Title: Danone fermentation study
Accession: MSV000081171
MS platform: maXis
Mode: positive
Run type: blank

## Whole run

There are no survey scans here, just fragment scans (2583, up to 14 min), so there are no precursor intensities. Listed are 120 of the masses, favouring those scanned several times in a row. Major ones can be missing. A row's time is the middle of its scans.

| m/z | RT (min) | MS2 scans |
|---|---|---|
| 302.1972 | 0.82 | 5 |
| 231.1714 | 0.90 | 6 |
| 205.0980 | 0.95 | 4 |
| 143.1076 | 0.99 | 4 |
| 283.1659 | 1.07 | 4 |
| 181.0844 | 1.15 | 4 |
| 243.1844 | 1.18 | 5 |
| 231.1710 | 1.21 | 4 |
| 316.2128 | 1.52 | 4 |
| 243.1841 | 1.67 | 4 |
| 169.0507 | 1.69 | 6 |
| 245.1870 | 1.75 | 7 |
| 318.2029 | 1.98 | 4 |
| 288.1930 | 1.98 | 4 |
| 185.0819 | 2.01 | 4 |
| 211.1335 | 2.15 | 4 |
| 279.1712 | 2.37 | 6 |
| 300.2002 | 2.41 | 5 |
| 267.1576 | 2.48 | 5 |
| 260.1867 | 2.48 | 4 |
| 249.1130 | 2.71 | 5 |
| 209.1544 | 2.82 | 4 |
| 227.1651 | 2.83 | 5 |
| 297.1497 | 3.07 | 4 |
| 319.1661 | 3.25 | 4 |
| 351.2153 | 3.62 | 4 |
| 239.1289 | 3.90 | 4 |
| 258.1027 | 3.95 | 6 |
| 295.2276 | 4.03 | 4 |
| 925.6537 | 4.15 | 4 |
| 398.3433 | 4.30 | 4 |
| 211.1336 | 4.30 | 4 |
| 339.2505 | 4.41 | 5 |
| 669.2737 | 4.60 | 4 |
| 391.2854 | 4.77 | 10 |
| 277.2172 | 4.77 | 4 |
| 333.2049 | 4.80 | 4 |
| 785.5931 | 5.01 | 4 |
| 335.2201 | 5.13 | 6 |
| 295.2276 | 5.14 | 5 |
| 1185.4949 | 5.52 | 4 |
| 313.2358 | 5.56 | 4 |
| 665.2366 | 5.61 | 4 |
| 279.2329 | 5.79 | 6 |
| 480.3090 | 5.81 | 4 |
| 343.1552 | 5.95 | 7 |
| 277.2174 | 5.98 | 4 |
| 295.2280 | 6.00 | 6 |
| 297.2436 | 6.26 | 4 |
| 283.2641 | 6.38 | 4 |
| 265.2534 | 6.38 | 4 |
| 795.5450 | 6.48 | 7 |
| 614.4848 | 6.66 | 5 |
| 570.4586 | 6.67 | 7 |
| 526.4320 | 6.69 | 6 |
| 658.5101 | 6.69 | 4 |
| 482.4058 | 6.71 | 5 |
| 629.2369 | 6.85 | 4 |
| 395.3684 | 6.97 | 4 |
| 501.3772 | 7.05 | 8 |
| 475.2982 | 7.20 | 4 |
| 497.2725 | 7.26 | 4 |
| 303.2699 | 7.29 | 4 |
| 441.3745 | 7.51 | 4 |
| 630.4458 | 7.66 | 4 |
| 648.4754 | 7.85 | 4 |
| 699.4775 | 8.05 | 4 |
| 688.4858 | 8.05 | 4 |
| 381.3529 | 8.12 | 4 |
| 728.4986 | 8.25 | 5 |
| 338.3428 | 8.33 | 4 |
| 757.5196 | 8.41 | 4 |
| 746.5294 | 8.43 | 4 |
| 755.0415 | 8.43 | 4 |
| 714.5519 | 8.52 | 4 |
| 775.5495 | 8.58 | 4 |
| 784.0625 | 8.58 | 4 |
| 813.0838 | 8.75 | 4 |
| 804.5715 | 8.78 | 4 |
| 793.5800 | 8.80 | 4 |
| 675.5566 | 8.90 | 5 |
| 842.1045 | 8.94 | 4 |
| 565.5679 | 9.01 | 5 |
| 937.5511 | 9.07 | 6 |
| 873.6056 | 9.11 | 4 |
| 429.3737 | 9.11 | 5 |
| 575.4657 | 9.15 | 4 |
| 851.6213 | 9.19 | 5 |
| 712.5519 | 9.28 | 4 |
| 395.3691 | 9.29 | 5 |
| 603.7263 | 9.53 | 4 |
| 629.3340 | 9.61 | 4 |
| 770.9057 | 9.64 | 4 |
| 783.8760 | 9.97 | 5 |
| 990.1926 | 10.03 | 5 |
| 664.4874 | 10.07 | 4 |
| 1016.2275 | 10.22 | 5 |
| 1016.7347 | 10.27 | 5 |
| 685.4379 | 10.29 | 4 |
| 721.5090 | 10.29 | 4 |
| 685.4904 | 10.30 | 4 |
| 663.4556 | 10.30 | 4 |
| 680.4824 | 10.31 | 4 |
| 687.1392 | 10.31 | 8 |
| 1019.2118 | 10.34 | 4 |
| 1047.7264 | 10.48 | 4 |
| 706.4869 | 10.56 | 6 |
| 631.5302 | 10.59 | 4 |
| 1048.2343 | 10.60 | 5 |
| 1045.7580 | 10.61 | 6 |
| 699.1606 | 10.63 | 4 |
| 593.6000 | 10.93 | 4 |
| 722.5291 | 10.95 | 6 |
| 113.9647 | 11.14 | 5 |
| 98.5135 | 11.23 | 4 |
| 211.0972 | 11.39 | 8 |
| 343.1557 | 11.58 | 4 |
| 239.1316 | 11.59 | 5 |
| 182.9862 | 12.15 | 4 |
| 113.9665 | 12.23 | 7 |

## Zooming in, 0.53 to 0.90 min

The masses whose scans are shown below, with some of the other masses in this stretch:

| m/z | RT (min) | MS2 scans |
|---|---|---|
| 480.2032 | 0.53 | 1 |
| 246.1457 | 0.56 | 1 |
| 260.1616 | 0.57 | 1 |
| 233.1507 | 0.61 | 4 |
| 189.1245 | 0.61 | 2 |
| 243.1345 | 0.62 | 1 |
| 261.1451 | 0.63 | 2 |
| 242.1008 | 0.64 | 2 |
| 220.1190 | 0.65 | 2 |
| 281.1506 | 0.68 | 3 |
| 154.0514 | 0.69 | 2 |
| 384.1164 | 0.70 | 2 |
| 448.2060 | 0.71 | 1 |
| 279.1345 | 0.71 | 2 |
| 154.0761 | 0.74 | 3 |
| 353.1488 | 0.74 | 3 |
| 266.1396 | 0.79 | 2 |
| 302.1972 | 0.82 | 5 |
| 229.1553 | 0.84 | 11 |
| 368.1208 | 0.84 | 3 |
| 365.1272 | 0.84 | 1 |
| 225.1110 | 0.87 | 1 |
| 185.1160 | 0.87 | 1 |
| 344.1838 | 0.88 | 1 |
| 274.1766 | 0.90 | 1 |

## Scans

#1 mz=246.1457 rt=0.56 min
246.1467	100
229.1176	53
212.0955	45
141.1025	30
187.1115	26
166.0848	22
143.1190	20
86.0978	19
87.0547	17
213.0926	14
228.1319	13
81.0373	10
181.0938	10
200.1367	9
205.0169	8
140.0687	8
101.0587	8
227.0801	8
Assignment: Ion C10H20N3O4+, likely [M+H]+ of C10H19N3O4; structure open.

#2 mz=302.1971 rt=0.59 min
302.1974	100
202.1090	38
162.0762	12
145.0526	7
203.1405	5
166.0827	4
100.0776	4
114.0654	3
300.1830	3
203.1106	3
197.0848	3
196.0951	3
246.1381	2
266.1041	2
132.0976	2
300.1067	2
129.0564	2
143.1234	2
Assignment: Tentative composition C15H28NO5+. A better scan would help confirm this. Estimated probability 0.84.
Peak formulas, by exact mass:
- 129.0564 = C6H9O3+
- 145.0526 = C9H7NO+•
- 162.0762 = C6H12NO4+
- 202.1090 = C9H16NO4+
- 302.1974 = C15H28NO5+ precursor

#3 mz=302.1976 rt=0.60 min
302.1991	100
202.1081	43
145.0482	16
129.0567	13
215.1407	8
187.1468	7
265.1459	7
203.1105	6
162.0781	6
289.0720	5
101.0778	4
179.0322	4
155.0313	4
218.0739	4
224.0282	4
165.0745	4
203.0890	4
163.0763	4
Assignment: Tentative composition C15H28NO5+. A better scan would help confirm this.

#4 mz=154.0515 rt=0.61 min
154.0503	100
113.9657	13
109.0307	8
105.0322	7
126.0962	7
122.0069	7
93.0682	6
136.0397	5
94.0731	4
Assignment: Tentative composition C7H8NO3+. A better scan would help confirm this.

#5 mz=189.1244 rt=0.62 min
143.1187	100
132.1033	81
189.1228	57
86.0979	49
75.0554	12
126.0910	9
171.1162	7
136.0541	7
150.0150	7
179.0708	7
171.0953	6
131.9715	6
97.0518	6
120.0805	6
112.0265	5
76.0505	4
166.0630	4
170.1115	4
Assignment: Likely Gly-Leu, CC(C)CC(NC(=O)CN)C(=O)O or a close isomer (C8H16N2O3, [M+H]+). Estimated probability 0.78. Class: Carboxylic acids and derivatives.
Peak formulas, by exact mass:
- 75.0554 = C2H7N2O+
- 86.0979 = C5H12N+
- 126.0910 = C7H12NO+ (loss of CH5NO2)
- 132.1033 = C6H14NO2+ (loss of C2H3NO)
- 143.1187 = C7H15N2O+ (loss of CH2O2)
- 189.1228 = C8H17N2O3+ precursor

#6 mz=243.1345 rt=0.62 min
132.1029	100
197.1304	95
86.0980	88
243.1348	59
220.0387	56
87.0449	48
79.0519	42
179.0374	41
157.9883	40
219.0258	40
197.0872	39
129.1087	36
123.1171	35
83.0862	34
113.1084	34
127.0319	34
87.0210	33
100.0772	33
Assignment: The ion is C11H19N2O4+.

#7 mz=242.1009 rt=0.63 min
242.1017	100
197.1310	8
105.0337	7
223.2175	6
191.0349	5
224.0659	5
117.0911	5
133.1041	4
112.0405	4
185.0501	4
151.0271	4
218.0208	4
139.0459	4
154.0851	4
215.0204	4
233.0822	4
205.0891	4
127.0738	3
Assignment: Tentative composition C9H17NNaO5+. Another ion of the same compound would help confirm this.

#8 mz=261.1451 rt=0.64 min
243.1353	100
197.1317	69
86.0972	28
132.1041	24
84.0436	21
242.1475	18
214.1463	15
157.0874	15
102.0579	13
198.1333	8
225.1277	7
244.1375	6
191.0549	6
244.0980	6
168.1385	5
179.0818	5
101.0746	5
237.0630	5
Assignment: Neutral losses: H2O to 243.1353. Fragments with one fitting formula: 157.0874 C8H13O3+, 86.0972 C5H12N+. Commonly read as 86.0972 (leucine or isoleucine immonium), though other structures fit. No confident formula. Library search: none.

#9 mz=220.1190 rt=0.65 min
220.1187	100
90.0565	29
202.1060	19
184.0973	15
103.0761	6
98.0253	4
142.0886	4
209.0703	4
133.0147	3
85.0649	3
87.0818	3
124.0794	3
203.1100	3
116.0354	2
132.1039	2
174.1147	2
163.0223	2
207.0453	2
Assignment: Tentatively pantothenic acid, CC(C)(CO)C(O)C(=O)NCCC(=O)O (C9H17NO5, [M+H]+). A better scan would help confirm this. Estimated probability 0.54.
Candidates for C9H17NO5 [M+H]+, with the chance of each:
- pantothenic acid, CC(C)(CO)C(O)C(=O)NCCC(=O)O (54%)
- something else (46%)
Peak formulas, by exact mass:
- 85.0649 = C5H9O+
- 87.0818 = C5H11O+
- 90.0565 = C3H8NO2+
- 98.0253 = C4H4NO2+
- 103.0761 = C5H11O2+
- 116.0354 = C4H6NO3+
- 133.0147 = C4H5O5+ (loss of C5H13N)
- 184.0973 = C9H14NO3+ (loss of 2 H2O)
- 220.1187 = C9H18NO5+ precursor

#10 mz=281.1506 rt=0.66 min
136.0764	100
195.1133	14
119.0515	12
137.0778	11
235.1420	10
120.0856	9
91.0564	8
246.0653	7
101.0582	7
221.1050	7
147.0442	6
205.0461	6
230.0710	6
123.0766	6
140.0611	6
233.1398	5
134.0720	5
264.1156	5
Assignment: Tentatively Tyrosyl-Valine, CC(C)C(NC(=O)C(N)Cc1ccc(O)cc1)C(=O)O or a related isomer (C14H20N2O4, [M+H]+). Estimated probability 0.58. Class: Carboxylic acids and derivatives.
Candidates for C14H20N2O4 [M+H]+, with the chance of each:
- Tyrosyl-Valine, CC(C)C(NC(=O)C(N)Cc1ccc(O)cc1)C(=O)O (19%)
- CCCC(N)C(=O)NC(Cc1ccc(O)cc1)C(=O)O (3%)
- CCCC(NC(=O)C(N)Cc1ccc(O)cc1)C(=O)O (in silico) (3%)
- something else (75%)
Peak formulas, by exact mass:
- 123.0766 = C3H11N2O3+
- 136.0764 = C8H10NO+
- 147.0442 = C9H7O2+
- 195.1133 = C10H15N2O2+ (loss of C4H6O2)

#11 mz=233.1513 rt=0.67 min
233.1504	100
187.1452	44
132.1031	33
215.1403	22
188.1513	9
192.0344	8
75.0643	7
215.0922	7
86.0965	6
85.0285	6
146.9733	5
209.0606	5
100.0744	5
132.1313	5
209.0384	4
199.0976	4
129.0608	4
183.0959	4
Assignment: Tentative composition C10H21N2O4+. Estimated probability 0.55. Class: Carboxylic acids and derivatives.
Peak formulas, by exact mass:
- 85.0285 = C4H5O2+
- 86.0965 = C5H12N+
- 132.1031 = C6H14NO2+
- 187.1452 = C9H19N2O2+ (loss of CH2O2)
- 215.1403 = C10H19N2O3+ (loss of H2O)
- 233.1504 = C10H21N2O4+ precursor

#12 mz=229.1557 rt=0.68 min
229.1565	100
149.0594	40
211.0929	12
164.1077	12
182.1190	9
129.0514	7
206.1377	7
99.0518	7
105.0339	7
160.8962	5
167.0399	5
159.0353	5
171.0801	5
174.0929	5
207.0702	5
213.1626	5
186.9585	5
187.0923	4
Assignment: The ion is C11H21N2O3+. A better scan would help confirm this.

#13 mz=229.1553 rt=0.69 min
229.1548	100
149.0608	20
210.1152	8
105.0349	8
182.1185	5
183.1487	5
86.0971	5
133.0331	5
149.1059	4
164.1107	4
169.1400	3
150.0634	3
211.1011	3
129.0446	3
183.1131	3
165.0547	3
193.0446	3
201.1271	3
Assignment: The ion is C11H21N2O3+. A better scan would help confirm this.

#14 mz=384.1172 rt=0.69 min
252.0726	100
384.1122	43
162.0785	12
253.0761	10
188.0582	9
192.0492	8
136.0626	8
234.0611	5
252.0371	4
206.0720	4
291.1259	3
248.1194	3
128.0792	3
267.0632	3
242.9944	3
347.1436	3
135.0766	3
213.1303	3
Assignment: Formula C14H17N5O8, ion [M+H]+. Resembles S-N6-succinyladenosine (C(C(=O)O)C(Nc1ncnc2c1ncn2C1OC(CO)C(O)C1O)C(=O)O) but not peak for peak; possibly an isomer. Belongs to Purine nucleosides.
Peak formulas, by exact mass:
- 136.0626 = C5H6N5+
- 162.0785 = C7H8N5+
- 188.0582 = C8H6N5O+
- 206.0720 = C13H8N3+
- 234.0611 = C8H12NO7+

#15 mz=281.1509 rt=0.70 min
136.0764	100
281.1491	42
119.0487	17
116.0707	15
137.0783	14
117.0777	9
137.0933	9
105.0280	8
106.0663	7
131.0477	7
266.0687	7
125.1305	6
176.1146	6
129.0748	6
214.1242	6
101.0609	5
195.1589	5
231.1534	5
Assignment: Ion C14H21N2O4+, likely [M+H]+ of C14H20N2O4; structure open. Estimated probability 0.92. Class: Carboxylic acids and derivatives.
Candidates for C14H20N2O4 [M+H]+, with the chance of each:
- Tyrosyl-Valine, CC(C)C(NC(=O)C(N)Cc1ccc(O)cc1)C(=O)O (14%)
- something else (86%)
Peak formulas, by exact mass:
- 101.0609 = C5H9O2+
- 106.0663 = C7H8N+
- 116.0707 = C5H10NO2+
- 119.0487 = C8H7O+
- 136.0764 = C8H10NO+
- 137.0933 = C4H13N2O3+
- 281.1491 = C14H21N2O4+ precursor

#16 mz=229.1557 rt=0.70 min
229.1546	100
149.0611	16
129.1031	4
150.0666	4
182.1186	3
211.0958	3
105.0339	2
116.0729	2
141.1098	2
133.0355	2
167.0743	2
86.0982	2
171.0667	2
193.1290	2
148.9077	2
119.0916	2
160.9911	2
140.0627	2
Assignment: The ion is C11H21N2O3+. A better scan would help confirm this.

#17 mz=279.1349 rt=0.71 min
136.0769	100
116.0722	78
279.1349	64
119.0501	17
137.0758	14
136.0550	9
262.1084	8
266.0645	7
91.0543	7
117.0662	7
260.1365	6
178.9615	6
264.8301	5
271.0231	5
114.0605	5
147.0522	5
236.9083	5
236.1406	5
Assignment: Likely tyrosyl-proline, NC(Cc1ccc(O)cc1)C(=O)N1CCCC1C(=O)O or a close isomer (C14H18N2O4, [M+H]+). Estimated probability 0.86. Class: Carboxylic acids and derivatives.
Peak formulas, by exact mass:
- 91.0543 = C7H7+
- 116.0722 = C5H10NO2+
- 117.0662 = C4H9N2O2+
- 119.0501 = C8H7O+
- 136.0769 = C8H10NO+
- 262.1084 = C14H16NO4+ (loss of NH3)
- 279.1349 = C14H19N2O4+ precursor

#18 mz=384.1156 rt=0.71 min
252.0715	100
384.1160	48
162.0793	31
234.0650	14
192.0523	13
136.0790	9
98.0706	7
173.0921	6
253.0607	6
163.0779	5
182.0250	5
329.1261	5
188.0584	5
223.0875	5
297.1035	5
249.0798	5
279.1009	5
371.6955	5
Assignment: [M+H]+ of C14H17N5O8, probably S-N6-succinyladenosine, O=C(O)CC(Nc1ncnc2c1ncn2C1OC(CO)C(O)C1O)C(=O)O. Estimated probability 0.76.
Candidates for C14H17N5O8 [M+H]+, with the chance of each:
- S-N6-succinyladenosine, O=C(O)CC(Nc1ncnc2c1ncn2C1OC(CO)C(O)C1O)C(=O)O (76%)
- something else (24%)
Peak formulas, by exact mass:
- 173.0921 = C7H13N2O3+
- 188.0584 = C8H6N5O+
- 279.1009 = C13H15N2O5+
- 384.1160 = C14H18N5O8+ precursor

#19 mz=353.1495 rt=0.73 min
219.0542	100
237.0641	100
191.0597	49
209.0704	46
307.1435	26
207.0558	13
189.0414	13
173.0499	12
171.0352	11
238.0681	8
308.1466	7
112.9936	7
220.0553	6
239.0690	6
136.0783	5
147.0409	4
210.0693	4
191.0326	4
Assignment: Ion C20H21N2O4+, likely [M+H]+ of C20H20N2O4; structure open. A better scan would help confirm this. Estimated probability 0.74.
Candidates for C20H20N2O4 [M+H]+, with the chance of each:
- CCOC(=O)CC1CC(C(=O)OCC)=C(c2ccccc2)C1(C#N)C#N (11%)
- something else (89%)
Peak formulas, by exact mass:
- 147.0409 = C4H7N2O4+
- 191.0597 = C10H9NO3+•
- 207.0558 = C13H7N2O+
- 209.0704 = C10H11NO4+•
- 219.0542 = C11H9NO4+•
- 307.1435 = C19H19N2O2+ (loss of CH2O2)

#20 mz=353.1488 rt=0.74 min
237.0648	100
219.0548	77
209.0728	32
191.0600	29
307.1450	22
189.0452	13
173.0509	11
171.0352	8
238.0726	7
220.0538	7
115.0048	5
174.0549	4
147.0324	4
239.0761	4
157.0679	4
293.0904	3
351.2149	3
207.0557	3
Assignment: Ion C20H21N2O4+, likely [M+H]+ of C20H20N2O4; structure open. A better scan would help confirm this. Estimated probability 0.73.
Candidates for C20H20N2O4 [M+H]+, with the chance of each:
- CCOC(=O)CC1CC(C(=O)OCC)=C(c2ccccc2)C1(C#N)C#N (11%)
- something else (89%)
Peak formulas, by exact mass:
- 191.0600 = C13H7N2+
- 209.0728 = C13H9N2O+
- 307.1450 = C19H19N2O2+ (loss of CH2O2)

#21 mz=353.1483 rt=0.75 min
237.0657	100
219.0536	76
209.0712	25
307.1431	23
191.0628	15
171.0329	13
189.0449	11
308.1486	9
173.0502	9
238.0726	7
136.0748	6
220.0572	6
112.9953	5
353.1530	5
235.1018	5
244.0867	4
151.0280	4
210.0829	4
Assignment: Tentative composition C20H21N2O4+. A better scan would help confirm this. Estimated probability 0.76.
Candidates for C20H20N2O4 [M+H]+, with the chance of each:
- CCOC(=O)CC1CC(C(=O)OCC)=C(c2ccccc2)C1(C#N)C#N (11%)
- something else (89%)
Peak formulas, by exact mass:
- 209.0712 = C13H9N2O+
- 219.0536 = C11H9NO4+•
- 237.0657 = C14H9N2O2+
- 353.1530 = C20H21N2O4+ precursor

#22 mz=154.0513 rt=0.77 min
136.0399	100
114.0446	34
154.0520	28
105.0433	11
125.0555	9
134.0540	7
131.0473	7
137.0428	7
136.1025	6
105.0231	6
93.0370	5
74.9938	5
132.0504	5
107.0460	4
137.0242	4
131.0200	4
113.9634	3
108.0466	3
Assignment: Ion C7H8NO3+, likely [M+H]+ of C7H7NO3; structure open. Estimated probability 0.79.
Candidates for C7H7NO3 [M+H]+, with the chance of each:
- O=C1C=CC(=CNO)C(O)=C1 (10%)
- 4-aminosalicylic acid, Nc1ccc(C(=O)O)c(O)c1 (4%)
- something else (86%)
Peak formulas, by exact mass:
- 136.0399 = C7H6NO2+ (loss of H2O)
- 137.0242 = C7H5O3+ (loss of NH3)
- 154.0520 = C7H8NO3+ precursor

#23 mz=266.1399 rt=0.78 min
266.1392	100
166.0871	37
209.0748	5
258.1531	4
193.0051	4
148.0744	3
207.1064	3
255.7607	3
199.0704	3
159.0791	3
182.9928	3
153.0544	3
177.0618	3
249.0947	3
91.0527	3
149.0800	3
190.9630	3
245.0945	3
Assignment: Tentative composition C14H20NO4+. Estimated probability 0.81.
Peak formulas, by exact mass:
- 153.0544 = C8H9O3+
- 166.0871 = C9H12NO2+
- 266.1392 = C14H20NO4+ precursor

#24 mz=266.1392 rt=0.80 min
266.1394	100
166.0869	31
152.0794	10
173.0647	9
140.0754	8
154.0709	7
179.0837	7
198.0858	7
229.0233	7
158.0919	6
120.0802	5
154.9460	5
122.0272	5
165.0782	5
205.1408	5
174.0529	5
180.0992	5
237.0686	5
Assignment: Tentative composition C14H20NO4+.

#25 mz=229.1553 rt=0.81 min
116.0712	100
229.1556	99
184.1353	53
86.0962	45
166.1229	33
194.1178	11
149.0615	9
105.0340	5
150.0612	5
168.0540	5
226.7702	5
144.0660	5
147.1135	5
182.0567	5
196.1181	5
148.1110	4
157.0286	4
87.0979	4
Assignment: Ion C11H21N2O3+, likely [M+H]+ of C11H20N2O3; structure open. Estimated probability 0.88. Class: Carboxylic acids and derivatives.
Candidates for C11H20N2O3 [M+H]+, with the chance of each:
- H-Ile-Pro-OH, CCC(C)C(N)C(=O)N1CCCC1C(=O)O (14%)
- something else (86%)
Peak formulas, by exact mass:
- 86.0962 = C5H12N+
- 105.0340 = C7H5O+
- 116.0712 = C5H10NO2+
- 144.0660 = C6H10NO3+ (loss of C5H11N)
- 147.1135 = C6H15N2O2+ (loss of C5H6O)
- 166.1229 = C10H16NO+ (loss of CH5NO2)
- 184.1353 = C10H18NO2+ (loss of CH3NO)
- 194.1178 = C11H16NO2+ (loss of H2O + NH3)
- 229.1556 = C11H21N2O3+ precursor

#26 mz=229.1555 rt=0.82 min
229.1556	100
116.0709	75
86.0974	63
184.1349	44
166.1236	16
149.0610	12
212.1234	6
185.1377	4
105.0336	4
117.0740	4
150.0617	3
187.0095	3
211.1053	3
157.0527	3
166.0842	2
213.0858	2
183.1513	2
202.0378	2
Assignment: Ion C11H21N2O3+, likely [M+H]+ of C11H20N2O3; structure open. Estimated probability 0.89. Class: Carboxylic acids and derivatives.
Candidates for C11H20N2O3 [M+H]+, with the chance of each:
- H-Ile-Pro-OH, CCC(C)C(N)C(=O)N1CCCC1C(=O)O (7%)
- Leucylproline, CC(C)CC(N)C(=O)N1CCCC1C(=O)O (6%)
- something else (87%)
Peak formulas, by exact mass:
- 86.0974 = C5H12N+
- 105.0336 = C7H5O+
- 116.0709 = C5H10NO2+
- 166.1236 = C10H16NO+ (loss of CH5NO2)
- 184.1349 = C10H18NO2+ (loss of CH3NO)
- 229.1556 = C11H21N2O3+ precursor

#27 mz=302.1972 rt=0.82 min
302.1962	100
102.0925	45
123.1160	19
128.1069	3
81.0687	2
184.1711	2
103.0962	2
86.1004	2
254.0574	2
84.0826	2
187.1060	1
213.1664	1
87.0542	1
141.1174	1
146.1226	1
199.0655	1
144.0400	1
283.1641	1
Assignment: Tentative composition C15H28NO5+. A better scan would help confirm this. Estimated probability 0.84.
Candidates for C15H27NO5 [M+H]+, with the chance of each:
- CCON1C(C)(C)CC(OC(=O)CCC(=O)O)CC1(C)C (9%)
- CC1(C)CC(OC(=O)CCC(=O)O)CC(C)(C)N1CCO (5%)
- something else (86%)
Peak formulas, by exact mass:
- 102.0925 = C5H12NO+
- 128.1069 = C7H14NO+
- 184.1711 = C11H22NO+
- 302.1962 = C15H28NO5+ precursor

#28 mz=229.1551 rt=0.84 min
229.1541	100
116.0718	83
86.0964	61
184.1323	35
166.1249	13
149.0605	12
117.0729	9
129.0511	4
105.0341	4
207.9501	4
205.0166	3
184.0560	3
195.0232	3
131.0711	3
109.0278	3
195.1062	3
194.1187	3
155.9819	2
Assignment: Ion C11H21N2O3+, likely [M+H]+ of C11H20N2O3; structure open. Estimated probability 0.98. Class: Carboxylic acids and derivatives.
Candidates for C11H20N2O3 [M+H]+, with the chance of each:
- H-Ile-Pro-OH, CCC(C)C(N)C(=O)N1CCCC1C(=O)O (22%)
- Leucylproline, CC(C)CC(N)C(=O)N1CCCC1C(=O)O (5%)
- something else (73%)
Peak formulas, by exact mass:
- 86.0964 = C5H12N+
- 105.0341 = C7H5O+
- 116.0718 = C5H10NO2+
- 229.1541 = C11H21N2O3+ precursor

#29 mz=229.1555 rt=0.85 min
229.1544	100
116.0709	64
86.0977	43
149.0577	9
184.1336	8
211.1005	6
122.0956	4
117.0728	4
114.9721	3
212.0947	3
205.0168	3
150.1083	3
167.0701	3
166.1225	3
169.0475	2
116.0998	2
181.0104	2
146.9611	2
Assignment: Ion C11H21N2O3+, likely [M+H]+ of C11H20N2O3; structure open. Estimated probability 0.91. Class: Carboxylic acids and derivatives. A better scan would help confirm this.
Candidates for C11H20N2O3 [M+H]+, with the chance of each:
- H-Ile-Pro-OH, CCC(C)C(N)C(=O)N1CCCC1C(=O)O (19%)
- Leucylproline, CC(C)CC(N)C(=O)N1CCCC1C(=O)O (4%)
- something else (77%)
Peak formulas, by exact mass:
- 86.0977 = C5H12N+
- 116.0709 = C5H10NO2+
- 166.1225 = C10H16NO+ (loss of CH5NO2)
- 184.1336 = C10H18NO2+ (loss of CH3NO)
- 229.1544 = C11H21N2O3+ precursor

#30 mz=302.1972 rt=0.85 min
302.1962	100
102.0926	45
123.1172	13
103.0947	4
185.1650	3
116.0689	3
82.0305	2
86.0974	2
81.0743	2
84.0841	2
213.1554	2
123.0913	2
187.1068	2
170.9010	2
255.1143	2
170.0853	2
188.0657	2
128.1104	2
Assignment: Tentative composition C15H28NO5+. A better scan would help confirm this. Estimated probability 0.81.
Candidates for C15H27NO5 [M+H]+, with the chance of each:
- CC1(C)CC(OC(=O)CCC(=O)O)CC(C)(C)N1CCO (10%)
- CCON1C(C)(C)CC(OC(=O)CCC(=O)O)CC1(C)C (9%)
- CC(CC=O)CN(C(=O)OC(C)(C)C)C(=O)OC(C)(C)C (3%)
- something else (78%)
Peak formulas, by exact mass:
- 86.0974 = C5H12N+
- 102.0926 = C5H12NO+
- 123.1172 = C9H15+
- 302.1962 = C15H28NO5+ precursor

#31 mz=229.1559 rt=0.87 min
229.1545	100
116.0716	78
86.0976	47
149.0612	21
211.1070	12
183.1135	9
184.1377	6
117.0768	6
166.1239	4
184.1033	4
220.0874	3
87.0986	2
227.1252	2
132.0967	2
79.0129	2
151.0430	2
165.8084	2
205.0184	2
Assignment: Ion C11H21N2O3+, likely [M+H]+ of C11H20N2O3; structure open. Estimated probability 0.93. Class: Carboxylic acids and derivatives.
Candidates for C11H20N2O3 [M+H]+, with the chance of each:
- H-Ile-Pro-OH, CCC(C)C(N)C(=O)N1CCCC1C(=O)O (19%)
- Leucylproline, CC(C)CC(N)C(=O)N1CCCC1C(=O)O (9%)
- something else (72%)
Peak formulas, by exact mass:
- 86.0976 = C5H12N+
- 116.0716 = C5H10NO2+
- 166.1239 = C10H16NO+ (loss of CH5NO2)
- 183.1135 = C9H15N2O2+ (loss of C2H6O)
- 229.1545 = C11H21N2O3+ precursor

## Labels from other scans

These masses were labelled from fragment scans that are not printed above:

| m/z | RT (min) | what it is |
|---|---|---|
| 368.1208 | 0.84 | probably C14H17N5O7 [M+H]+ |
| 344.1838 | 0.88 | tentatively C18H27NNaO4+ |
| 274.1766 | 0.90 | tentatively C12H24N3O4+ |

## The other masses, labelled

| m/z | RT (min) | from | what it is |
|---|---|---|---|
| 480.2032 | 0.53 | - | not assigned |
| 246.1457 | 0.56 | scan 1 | probably C10H19N3O4 [M+H]+ |
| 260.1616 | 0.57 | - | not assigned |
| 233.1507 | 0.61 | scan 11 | tentatively C10H21N2O4+ |
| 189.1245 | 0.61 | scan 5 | likely Gly-Leu or an isomer, C8H16N2O3 [M+H]+ |
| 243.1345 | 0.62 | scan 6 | probably C11H19N2O4+ |
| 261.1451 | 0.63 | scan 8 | not assigned |
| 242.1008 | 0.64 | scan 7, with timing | probably [M+Na]+ of the molecule that gives 220.1190 (tentatively pantothenic acid) |
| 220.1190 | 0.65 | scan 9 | tentatively pantothenic acid, C9H17NO5 [M+H]+ |
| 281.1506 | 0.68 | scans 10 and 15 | tentatively Tyrosyl-Valine or an isomer, C14H20N2O4 [M+H]+ |
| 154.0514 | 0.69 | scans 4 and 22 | probably C7H7NO3 [M+H]+ |
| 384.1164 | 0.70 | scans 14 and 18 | likely S-N6-succinyladenosine, C14H17N5O8 [M+H]+ |
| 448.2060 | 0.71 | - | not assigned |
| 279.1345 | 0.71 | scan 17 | likely tyrosyl-proline or an isomer, C14H18N2O4 [M+H]+ |
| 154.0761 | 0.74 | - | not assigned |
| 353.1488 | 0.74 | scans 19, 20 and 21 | probably C20H20N2O4 [M+H]+ |
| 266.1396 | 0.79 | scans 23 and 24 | tentatively C14H20NO4+ |
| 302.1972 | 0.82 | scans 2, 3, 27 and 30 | tentatively C15H28NO5+ |
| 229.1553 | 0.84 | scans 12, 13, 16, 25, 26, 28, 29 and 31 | probably C11H20N2O3 [M+H]+ |
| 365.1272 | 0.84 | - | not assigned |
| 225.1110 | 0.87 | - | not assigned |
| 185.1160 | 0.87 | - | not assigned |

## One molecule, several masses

- At 0.65 min, 2 masses probably come from one molecule, tentatively pantothenic acid (C9H17NO5): 220.1190 [M+H]+ and 242.1008 [M+Na]+.